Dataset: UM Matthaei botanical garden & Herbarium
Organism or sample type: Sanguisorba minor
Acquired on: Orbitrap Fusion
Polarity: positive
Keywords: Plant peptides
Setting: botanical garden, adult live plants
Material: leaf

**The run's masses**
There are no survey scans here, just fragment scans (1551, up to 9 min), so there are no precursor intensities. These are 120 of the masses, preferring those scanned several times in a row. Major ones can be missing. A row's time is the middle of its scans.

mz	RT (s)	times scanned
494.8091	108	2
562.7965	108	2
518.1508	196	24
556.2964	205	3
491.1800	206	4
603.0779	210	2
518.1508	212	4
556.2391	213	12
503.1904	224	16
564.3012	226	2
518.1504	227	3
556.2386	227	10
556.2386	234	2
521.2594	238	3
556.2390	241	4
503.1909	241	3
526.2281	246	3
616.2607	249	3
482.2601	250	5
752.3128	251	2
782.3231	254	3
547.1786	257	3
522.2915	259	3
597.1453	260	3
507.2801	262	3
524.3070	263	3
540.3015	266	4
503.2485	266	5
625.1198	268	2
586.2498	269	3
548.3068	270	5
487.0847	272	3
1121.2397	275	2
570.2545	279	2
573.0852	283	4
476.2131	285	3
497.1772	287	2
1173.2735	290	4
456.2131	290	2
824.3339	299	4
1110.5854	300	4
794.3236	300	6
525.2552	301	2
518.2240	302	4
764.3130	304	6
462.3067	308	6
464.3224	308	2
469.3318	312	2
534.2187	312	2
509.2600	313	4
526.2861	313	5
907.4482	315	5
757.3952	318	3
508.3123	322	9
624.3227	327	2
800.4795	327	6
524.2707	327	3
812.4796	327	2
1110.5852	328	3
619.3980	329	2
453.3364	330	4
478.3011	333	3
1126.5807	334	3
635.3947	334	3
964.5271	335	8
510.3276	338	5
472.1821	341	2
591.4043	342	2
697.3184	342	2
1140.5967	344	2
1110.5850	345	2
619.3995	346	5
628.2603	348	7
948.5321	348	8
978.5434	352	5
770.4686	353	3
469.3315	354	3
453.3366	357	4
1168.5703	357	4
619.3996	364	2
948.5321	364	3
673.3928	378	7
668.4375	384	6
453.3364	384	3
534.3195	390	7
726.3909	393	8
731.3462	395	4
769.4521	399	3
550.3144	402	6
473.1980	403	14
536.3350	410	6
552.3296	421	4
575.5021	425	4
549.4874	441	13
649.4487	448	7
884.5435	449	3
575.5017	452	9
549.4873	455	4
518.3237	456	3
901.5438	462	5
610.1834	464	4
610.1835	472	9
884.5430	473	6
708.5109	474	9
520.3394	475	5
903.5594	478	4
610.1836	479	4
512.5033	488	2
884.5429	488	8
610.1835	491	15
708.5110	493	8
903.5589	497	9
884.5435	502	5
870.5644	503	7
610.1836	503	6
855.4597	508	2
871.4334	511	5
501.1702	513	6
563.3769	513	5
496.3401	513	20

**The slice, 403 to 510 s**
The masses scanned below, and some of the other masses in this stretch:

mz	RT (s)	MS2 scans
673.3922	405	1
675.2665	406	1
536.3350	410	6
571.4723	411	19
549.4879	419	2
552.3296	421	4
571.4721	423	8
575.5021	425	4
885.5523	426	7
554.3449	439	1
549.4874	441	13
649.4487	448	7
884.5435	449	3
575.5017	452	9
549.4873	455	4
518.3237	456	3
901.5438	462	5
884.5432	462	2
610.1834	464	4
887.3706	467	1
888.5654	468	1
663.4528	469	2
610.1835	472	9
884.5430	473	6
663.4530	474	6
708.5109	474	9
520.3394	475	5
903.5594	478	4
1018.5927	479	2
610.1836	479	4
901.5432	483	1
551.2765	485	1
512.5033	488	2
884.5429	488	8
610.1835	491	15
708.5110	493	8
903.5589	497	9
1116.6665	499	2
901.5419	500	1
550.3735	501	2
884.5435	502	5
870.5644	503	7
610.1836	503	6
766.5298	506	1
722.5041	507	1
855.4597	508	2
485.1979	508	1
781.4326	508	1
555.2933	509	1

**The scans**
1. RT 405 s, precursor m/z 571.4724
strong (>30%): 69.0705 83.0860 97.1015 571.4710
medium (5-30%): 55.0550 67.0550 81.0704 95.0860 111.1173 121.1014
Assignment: Best ion formula, uncertain: C37H63O4+.
Annotated peaks: 55.0550 = C4H7+ | 67.0550 = C5H7+ | 69.0705 = C5H9+ | 81.0704 = C6H9+ | 83.0860 = C6H11+ | 95.0860 = C7H11+ | 97.1015 = C7H13+ | 111.1173 = C8H15+ | 121.1014 = C9H13+ | 571.4710 = precursor

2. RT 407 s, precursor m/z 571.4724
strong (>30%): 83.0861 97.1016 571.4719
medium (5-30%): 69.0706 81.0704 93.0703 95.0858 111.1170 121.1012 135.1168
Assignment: Best ion formula, uncertain: C37H63O4+.
Annotated peaks: 69.0706 = C5H9+ | 81.0704 = C6H9+ | 83.0861 = C6H11+ | 93.0703 = C7H9+ | 95.0858 = C7H11+ | 97.1016 = C7H13+ | 111.1170 = C8H15+ | 121.1012 = C9H13+ | 135.1168 = C10H15+ | 571.4719 = precursor

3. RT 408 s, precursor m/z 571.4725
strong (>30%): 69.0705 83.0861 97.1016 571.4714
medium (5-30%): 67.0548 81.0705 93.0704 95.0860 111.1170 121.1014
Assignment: Best ion formula, uncertain: C37H63O4+.
Annotated peaks: 67.0548 = C5H7+ | 69.0705 = C5H9+ | 81.0705 = C6H9+ | 83.0861 = C6H11+ | 93.0704 = C7H9+ | 95.0860 = C7H11+ | 97.1016 = C7H13+ | 111.1170 = C8H15+ | 121.1014 = C9H13+ | 571.4714 = precursor

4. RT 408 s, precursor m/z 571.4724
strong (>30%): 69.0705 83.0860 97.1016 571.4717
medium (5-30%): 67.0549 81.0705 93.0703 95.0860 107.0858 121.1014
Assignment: Best ion formula, uncertain: C37H63O4+.
Annotated peaks: 67.0549 = C5H7+ | 69.0705 = C5H9+ | 81.0705 = C6H9+ | 83.0860 = C6H11+ | 93.0703 = C7H9+ | 95.0860 = C7H11+ | 97.1016 = C7H13+ | 107.0858 = C8H11+ | 121.1014 = C9H13+ | 571.4717 = precursor

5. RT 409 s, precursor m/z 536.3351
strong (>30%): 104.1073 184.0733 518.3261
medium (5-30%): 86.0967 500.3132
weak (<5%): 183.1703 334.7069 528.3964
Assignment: Tentatively the lipid LPC 18:2;O (C26H50NO8P, [M+H]+). Confidence 0.94.
Annotated peaks: 86.0967 = C5H12N+ | 104.1073 = C5H14NO+ | 184.0733 = C5H15NO4P+ | 500.3132 = C26H47NO6P+ (2 H2O lost) | 518.3261 = C26H49NO7P+ (H2O lost)

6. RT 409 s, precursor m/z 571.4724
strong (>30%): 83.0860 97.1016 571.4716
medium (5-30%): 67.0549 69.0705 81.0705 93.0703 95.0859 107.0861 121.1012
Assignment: Best ion formula, uncertain: C37H63O4+.
Annotated peaks: 67.0549 = C5H7+ | 69.0705 = C5H9+ | 81.0705 = C6H9+ | 83.0860 = C6H11+ | 93.0703 = C7H9+ | 95.0859 = C7H11+ | 97.1016 = C7H13+ | 107.0861 = C8H11+ | 121.1012 = C9H13+ | 571.4716 = precursor

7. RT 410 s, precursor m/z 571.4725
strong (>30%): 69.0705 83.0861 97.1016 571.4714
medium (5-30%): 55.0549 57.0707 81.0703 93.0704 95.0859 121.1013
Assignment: Best ion formula, uncertain: C37H63O4+.
Annotated peaks: 55.0549 = C4H7+ | 57.0707 = C4H9+ | 69.0705 = C5H9+ | 81.0703 = C6H9+ | 83.0861 = C6H11+ | 93.0704 = C7H9+ | 95.0859 = C7H11+ | 97.1016 = C7H13+ | 121.1013 = C9H13+ | 571.4714 = precursor

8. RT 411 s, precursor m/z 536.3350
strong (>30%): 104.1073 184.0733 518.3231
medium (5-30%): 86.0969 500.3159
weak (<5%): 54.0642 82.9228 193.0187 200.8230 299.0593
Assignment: Tentatively the lipid LPC 18:2;O (C26H50NO8P, [M+H]+). Confidence 0.94.
Annotated peaks: 86.0969 = C5H12N+ | 104.1073 = C5H14NO+ | 184.0733 = C5H15NO4P+ | 500.3159 = C26H47NO6P+ (2 H2O lost) | 518.3231 = C26H49NO7P+ (H2O lost)

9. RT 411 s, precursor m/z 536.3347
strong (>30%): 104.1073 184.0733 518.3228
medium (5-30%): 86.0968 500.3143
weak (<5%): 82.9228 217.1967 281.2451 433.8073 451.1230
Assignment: Tentatively the lipid LPC 18:2;O (C26H50NO8P, [M+H]+). Confidence 0.94.
Annotated peaks: 86.0968 = C5H12N+ | 104.1073 = C5H14NO+ | 184.0733 = C5H15NO4P+ | 500.3143 = C26H47NO6P+ (2 H2O lost) | 518.3228 = C26H49NO7P+ (H2O lost)

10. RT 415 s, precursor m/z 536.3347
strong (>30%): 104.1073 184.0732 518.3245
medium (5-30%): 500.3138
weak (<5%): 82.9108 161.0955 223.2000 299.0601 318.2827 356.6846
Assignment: Tentatively the lipid LPC 18:2;O (C26H50NO8P, [M+H]+). Confidence 0.92.
Annotated peaks: 104.1073 = C5H14NO+ | 184.0732 = C5H15NO4P+ | 500.3138 = C26H47NO6P+ (2 H2O lost) | 518.3245 = C26H49NO7P+ (H2O lost)

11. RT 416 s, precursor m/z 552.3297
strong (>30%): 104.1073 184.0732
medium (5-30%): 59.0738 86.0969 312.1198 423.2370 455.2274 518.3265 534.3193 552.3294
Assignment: Tentatively the lipid LPC 18:2;O2 (C26H50NO9P, [M+H]+). Confidence 0.59.
Annotated peaks: 86.0969 = C5H12N+ | 104.1073 = C5H14NO+ | 184.0732 = C5H15NO4P+ | 312.1198 = C11H23NO7P+ | 534.3193 = C26H49NO8P+ (H2O lost) | 552.3294 = precursor

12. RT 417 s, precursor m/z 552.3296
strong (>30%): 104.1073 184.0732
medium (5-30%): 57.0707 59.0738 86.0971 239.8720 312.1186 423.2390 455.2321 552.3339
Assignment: Tentatively the lipid LPC 18:2;O2 (C26H50NO9P, [M+H]+). Confidence 0.57.
Annotated peaks: 57.0707 = C4H9+ | 86.0971 = C5H12N+ | 104.1073 = C5H14NO+ | 184.0732 = C5H15NO4P+ | 552.3339 = precursor

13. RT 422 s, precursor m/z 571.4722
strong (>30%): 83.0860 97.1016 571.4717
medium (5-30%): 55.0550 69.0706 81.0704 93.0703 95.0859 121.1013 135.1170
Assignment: Best ion formula, uncertain: C37H63O4+.
Annotated peaks: 55.0550 = C4H7+ | 69.0706 = C5H9+ | 81.0704 = C6H9+ | 83.0860 = C6H11+ | 93.0703 = C7H9+ | 95.0859 = C7H11+ | 97.1016 = C7H13+ | 121.1013 = C9H13+ | 135.1170 = C10H15+ | 571.4717 = precursor

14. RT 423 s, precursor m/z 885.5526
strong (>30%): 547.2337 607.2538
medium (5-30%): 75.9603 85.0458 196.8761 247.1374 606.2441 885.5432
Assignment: [M+H]+ of C55H72N4O6; a weak lead is Pheophytin-b, C=Cc1c(C)c2cc3nc(c4c5[nH]c(cc6nc(cc1[nH]2)C(C=O)=C6CC)c(C)c5C(=O)C4C(=O)OC)C(CCC(=O)OCC=C(C)CCCC(C)CCCC(C)CCCC(C)C)C3C or something close to it. Confidence 0.65. Likely class: Tetrapyrroles and derivatives.
Annotated peaks: 547.2337 = C33H31N4O4+ | 607.2538 = C35H35N4O6+

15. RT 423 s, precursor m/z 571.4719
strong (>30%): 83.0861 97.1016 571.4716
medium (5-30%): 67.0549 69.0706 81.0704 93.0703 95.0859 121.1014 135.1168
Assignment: Best ion formula, uncertain: C37H63O4+.
Annotated peaks: 67.0549 = C5H7+ | 69.0706 = C5H9+ | 81.0704 = C6H9+ | 83.0861 = C6H11+ | 93.0703 = C7H9+ | 95.0859 = C7H11+ | 97.1016 = C7H13+ | 121.1014 = C9H13+ | 135.1168 = C10H15+ | 571.4716 = precursor

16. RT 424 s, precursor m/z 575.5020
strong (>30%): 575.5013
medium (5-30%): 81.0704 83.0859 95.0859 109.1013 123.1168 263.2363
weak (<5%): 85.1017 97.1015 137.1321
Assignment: Ion C37H67O4+, likely [M+H-H2O]+ of C37H68O5; structure open. A better scan would help confirm this. Confidence 0.72.
Annotated peaks: 81.0704 = C6H9+ | 83.0859 = C6H11+ | 85.1017 = C6H13+ | 95.0859 = C7H11+ | 97.1015 = C7H13+ | 109.1013 = C8H13+ | 123.1168 = C9H15+ | 137.1321 = C10H17+ | 263.2363 = C18H31O+ | 575.5013 = precursor

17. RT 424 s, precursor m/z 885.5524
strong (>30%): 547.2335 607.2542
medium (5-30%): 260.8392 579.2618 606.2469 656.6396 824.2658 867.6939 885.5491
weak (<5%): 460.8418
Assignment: [M+H]+ of C55H72N4O6; a weak lead is Pheophytin-b, C=Cc1c(C)c2cc3nc(c4c5[nH]c(cc6nc(cc1[nH]2)C(C=O)=C6CC)c(C)c5C(=O)C4C(=O)OC)C(CCC(=O)OCC=C(C)CCCC(C)CCCC(C)CCCC(C)C)C3C or something close to it. Confidence 0.65. Likely class: Tetrapyrroles and derivatives.
Annotated peaks: 547.2335 = C33H31N4O4+ | 579.2618 = C34H35N4O5+ | 606.2469 = C35H34N4O6+• | 607.2542 = C35H35N4O6+ | 885.5491 = precursor

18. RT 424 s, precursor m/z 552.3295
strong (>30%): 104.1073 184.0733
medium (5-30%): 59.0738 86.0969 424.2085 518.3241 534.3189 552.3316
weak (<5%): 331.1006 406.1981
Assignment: Tentatively the lipid LPC 18:2;O2 (C26H50NO9P, [M+H]+). Confidence 0.88.
Annotated peaks: 86.0969 = C5H12N+ | 104.1073 = C5H14NO+ | 184.0733 = C5H15NO4P+ | 406.1981 = C18H33NO7P+ | 424.2085 = C18H35NO8P+ | 534.3189 = C26H49NO8P+ (H2O lost) | 552.3316 = precursor

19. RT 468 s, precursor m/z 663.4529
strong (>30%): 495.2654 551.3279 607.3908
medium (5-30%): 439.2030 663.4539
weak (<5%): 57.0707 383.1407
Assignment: Putatively Tris(2,4-di-tert-butylphenyl)phosphate (C42H63O4P, [M+H]+): CC(C)(C)c1ccc(OP(=O)(Oc2ccc(C(C)(C)C)cc2C(C)(C)C)Oc2ccc(C(C)(C)C)cc2C(C)(C)C)c(C(C)(C)C)c1. (Organic phosphoric acids and derivatives).
Annotated peaks: 383.1407 = C22H24O4P+ | 439.2030 = C26H32O4P+ | 495.2654 = C30H40O4P+ | 551.3279 = C34H48O4P+ | 607.3908 = C38H56O4P+ (C4H8 lost) | 663.4539 = precursor

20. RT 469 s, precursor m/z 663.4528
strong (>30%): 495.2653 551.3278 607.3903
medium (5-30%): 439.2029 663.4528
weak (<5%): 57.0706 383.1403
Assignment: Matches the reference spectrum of Tris(2,4-di-tert-butylphenyl)phosphate. Formula C42H63O4P, ion [M+H]+, structure CC(C)(C)c1ccc(OP(=O)(Oc2ccc(C(C)(C)C)cc2C(C)(C)C)Oc2ccc(C(C)(C)C)cc2C(C)(C)C)c(C(C)(C)C)c1. Stereochemistry is not determined. Compound class: Organic acids and derivatives / Organic phosphoric acids and derivatives.
Annotated peaks: 383.1403 = C22H24O4P+ | 439.2029 = C26H32O4P+ | 495.2653 = C30H40O4P+ | 551.3278 = C34H48O4P+ | 607.3903 = C38H56O4P+ (C4H8 lost) | 663.4528 = precursor

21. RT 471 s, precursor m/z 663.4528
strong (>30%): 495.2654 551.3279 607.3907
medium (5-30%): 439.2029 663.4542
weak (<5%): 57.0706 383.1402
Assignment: Level 2: Tris(2,4-di-tert-butylphenyl)phosphate | C42H63O4P | [M+H]+ | CC(C)(C)c1ccc(OP(=O)(Oc2ccc(C(C)(C)C)cc2C(C)(C)C)Oc2ccc(C(C)(C)C)cc2C(C)(C)C)c(C(C)(C)C)c1. Compound class: Organic acids and derivatives > Organic phosphoric acids and derivatives.
Annotated peaks: 383.1402 = C22H24O4P+ | 439.2029 = C26H32O4P+ | 495.2654 = C30H40O4P+ | 551.3279 = C34H48O4P+ | 607.3907 = C38H56O4P+ (C4H8 lost) | 663.4542 = precursor

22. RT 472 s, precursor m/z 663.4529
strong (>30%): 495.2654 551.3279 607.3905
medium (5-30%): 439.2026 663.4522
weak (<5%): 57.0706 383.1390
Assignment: Tris(2,4-di-tert-butylphenyl)phosphate, C42H63O4P, [M+H]+, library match (level 2). SMILES c1(OP(=O)(Oc2ccc(C(C)(C)C)cc2C(C)(C)C)Oc2ccc(C(C)(C)C)cc2C(C)(C)C)ccc(C(C)(C)C)cc1C(C)(C)C. Belongs to Organic acids and derivatives > Organic phosphoric acids and derivatives.
Annotated peaks: 439.2026 = C26H32O4P+ | 495.2654 = C30H40O4P+ | 551.3279 = C34H48O4P+ | 607.3905 = C38H56O4P+ (C4H8 lost) | 663.4522 = precursor

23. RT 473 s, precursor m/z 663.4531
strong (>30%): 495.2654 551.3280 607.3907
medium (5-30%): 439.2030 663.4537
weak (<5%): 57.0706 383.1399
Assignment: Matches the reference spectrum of Tris(2,4-di-tert-butylphenyl)phosphate. Formula C42H63O4P, ion [M+H]+, structure O(c1ccc(C(C)(C)C)cc1C(C)(C)C)P(=O)(Oc1ccc(C(C)(C)C)cc1C(C)(C)C)Oc1ccc(C(C)(C)C)cc1C(C)(C)C. A positional isomer or stereoisomer could give the same spectrum. Belongs to Organic acids and derivatives / Organic phosphoric acids and derivatives.
Annotated peaks: 383.1399 = C22H24O4P+ | 439.2030 = C26H32O4P+ | 495.2654 = C30H40O4P+ | 551.3280 = C34H48O4P+ | 607.3907 = C38H56O4P+ (C4H8 lost) | 663.4537 = precursor

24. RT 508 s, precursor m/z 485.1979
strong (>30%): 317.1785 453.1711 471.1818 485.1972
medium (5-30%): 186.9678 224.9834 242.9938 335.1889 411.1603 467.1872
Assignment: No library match. Formula: undetermined. Mass differences fit H2O to 467.1872, CH4O to 453.1711.

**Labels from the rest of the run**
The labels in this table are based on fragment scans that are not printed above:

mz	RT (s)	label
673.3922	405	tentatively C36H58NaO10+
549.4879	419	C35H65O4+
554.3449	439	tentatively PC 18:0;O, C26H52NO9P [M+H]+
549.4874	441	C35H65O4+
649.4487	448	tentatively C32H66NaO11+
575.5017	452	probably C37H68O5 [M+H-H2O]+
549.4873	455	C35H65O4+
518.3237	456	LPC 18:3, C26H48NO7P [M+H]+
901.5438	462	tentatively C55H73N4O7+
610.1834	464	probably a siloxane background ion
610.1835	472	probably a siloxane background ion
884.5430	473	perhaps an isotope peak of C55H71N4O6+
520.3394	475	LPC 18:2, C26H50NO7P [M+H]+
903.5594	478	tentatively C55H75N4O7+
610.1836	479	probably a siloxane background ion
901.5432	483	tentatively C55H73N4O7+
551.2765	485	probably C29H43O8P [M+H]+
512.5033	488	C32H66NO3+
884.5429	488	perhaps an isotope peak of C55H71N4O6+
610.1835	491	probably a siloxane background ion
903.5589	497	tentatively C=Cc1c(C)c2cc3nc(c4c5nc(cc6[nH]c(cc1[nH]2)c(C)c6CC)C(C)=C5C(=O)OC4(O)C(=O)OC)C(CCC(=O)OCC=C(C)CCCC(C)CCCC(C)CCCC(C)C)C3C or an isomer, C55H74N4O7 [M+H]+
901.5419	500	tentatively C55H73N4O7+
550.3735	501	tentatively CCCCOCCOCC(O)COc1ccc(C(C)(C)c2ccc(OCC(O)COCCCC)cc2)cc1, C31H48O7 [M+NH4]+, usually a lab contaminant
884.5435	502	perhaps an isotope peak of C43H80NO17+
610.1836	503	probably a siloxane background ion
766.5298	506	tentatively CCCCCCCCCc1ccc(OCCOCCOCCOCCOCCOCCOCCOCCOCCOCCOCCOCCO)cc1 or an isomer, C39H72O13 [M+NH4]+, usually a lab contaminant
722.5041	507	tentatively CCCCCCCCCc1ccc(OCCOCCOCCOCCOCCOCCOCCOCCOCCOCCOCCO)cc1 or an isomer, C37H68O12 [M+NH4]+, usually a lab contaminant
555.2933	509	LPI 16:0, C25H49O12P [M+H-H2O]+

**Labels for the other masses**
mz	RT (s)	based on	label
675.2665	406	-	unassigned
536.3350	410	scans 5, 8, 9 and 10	tentatively LPC 18:2;O, C26H50NO8P [M+H]+
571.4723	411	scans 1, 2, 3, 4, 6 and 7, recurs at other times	tentatively C37H63O4+ (perhaps background, or a peak's tail)
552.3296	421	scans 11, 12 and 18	tentatively LPC 18:2;O2, C26H50NO9P [M+H]+
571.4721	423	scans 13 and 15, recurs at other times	tentatively C37H63O4+ (perhaps background, or a peak's tail)
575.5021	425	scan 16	probably C37H68O5 [M+H-H2O]+
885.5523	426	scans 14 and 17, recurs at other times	tentatively Pheophytin-b or an isomer, C55H72N4O6 [M+H]+ (perhaps background, or a peak's tail)
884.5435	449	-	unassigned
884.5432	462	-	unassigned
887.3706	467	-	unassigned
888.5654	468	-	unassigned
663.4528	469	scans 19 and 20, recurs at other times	putatively Tris(2,4-di-tert-butylphenyl)phosphate, C42H63O4P [M+H]+, usually a lab contaminant (perhaps background, or a peak's tail)
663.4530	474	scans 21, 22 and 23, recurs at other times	putatively Tris(2,4-di-tert-butylphenyl)phosphate, C42H63O4P [M+H]+, usually a lab contaminant (perhaps background, or a peak's tail)
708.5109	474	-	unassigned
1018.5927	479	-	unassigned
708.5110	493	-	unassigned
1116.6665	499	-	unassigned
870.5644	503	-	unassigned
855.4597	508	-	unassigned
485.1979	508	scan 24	unassigned
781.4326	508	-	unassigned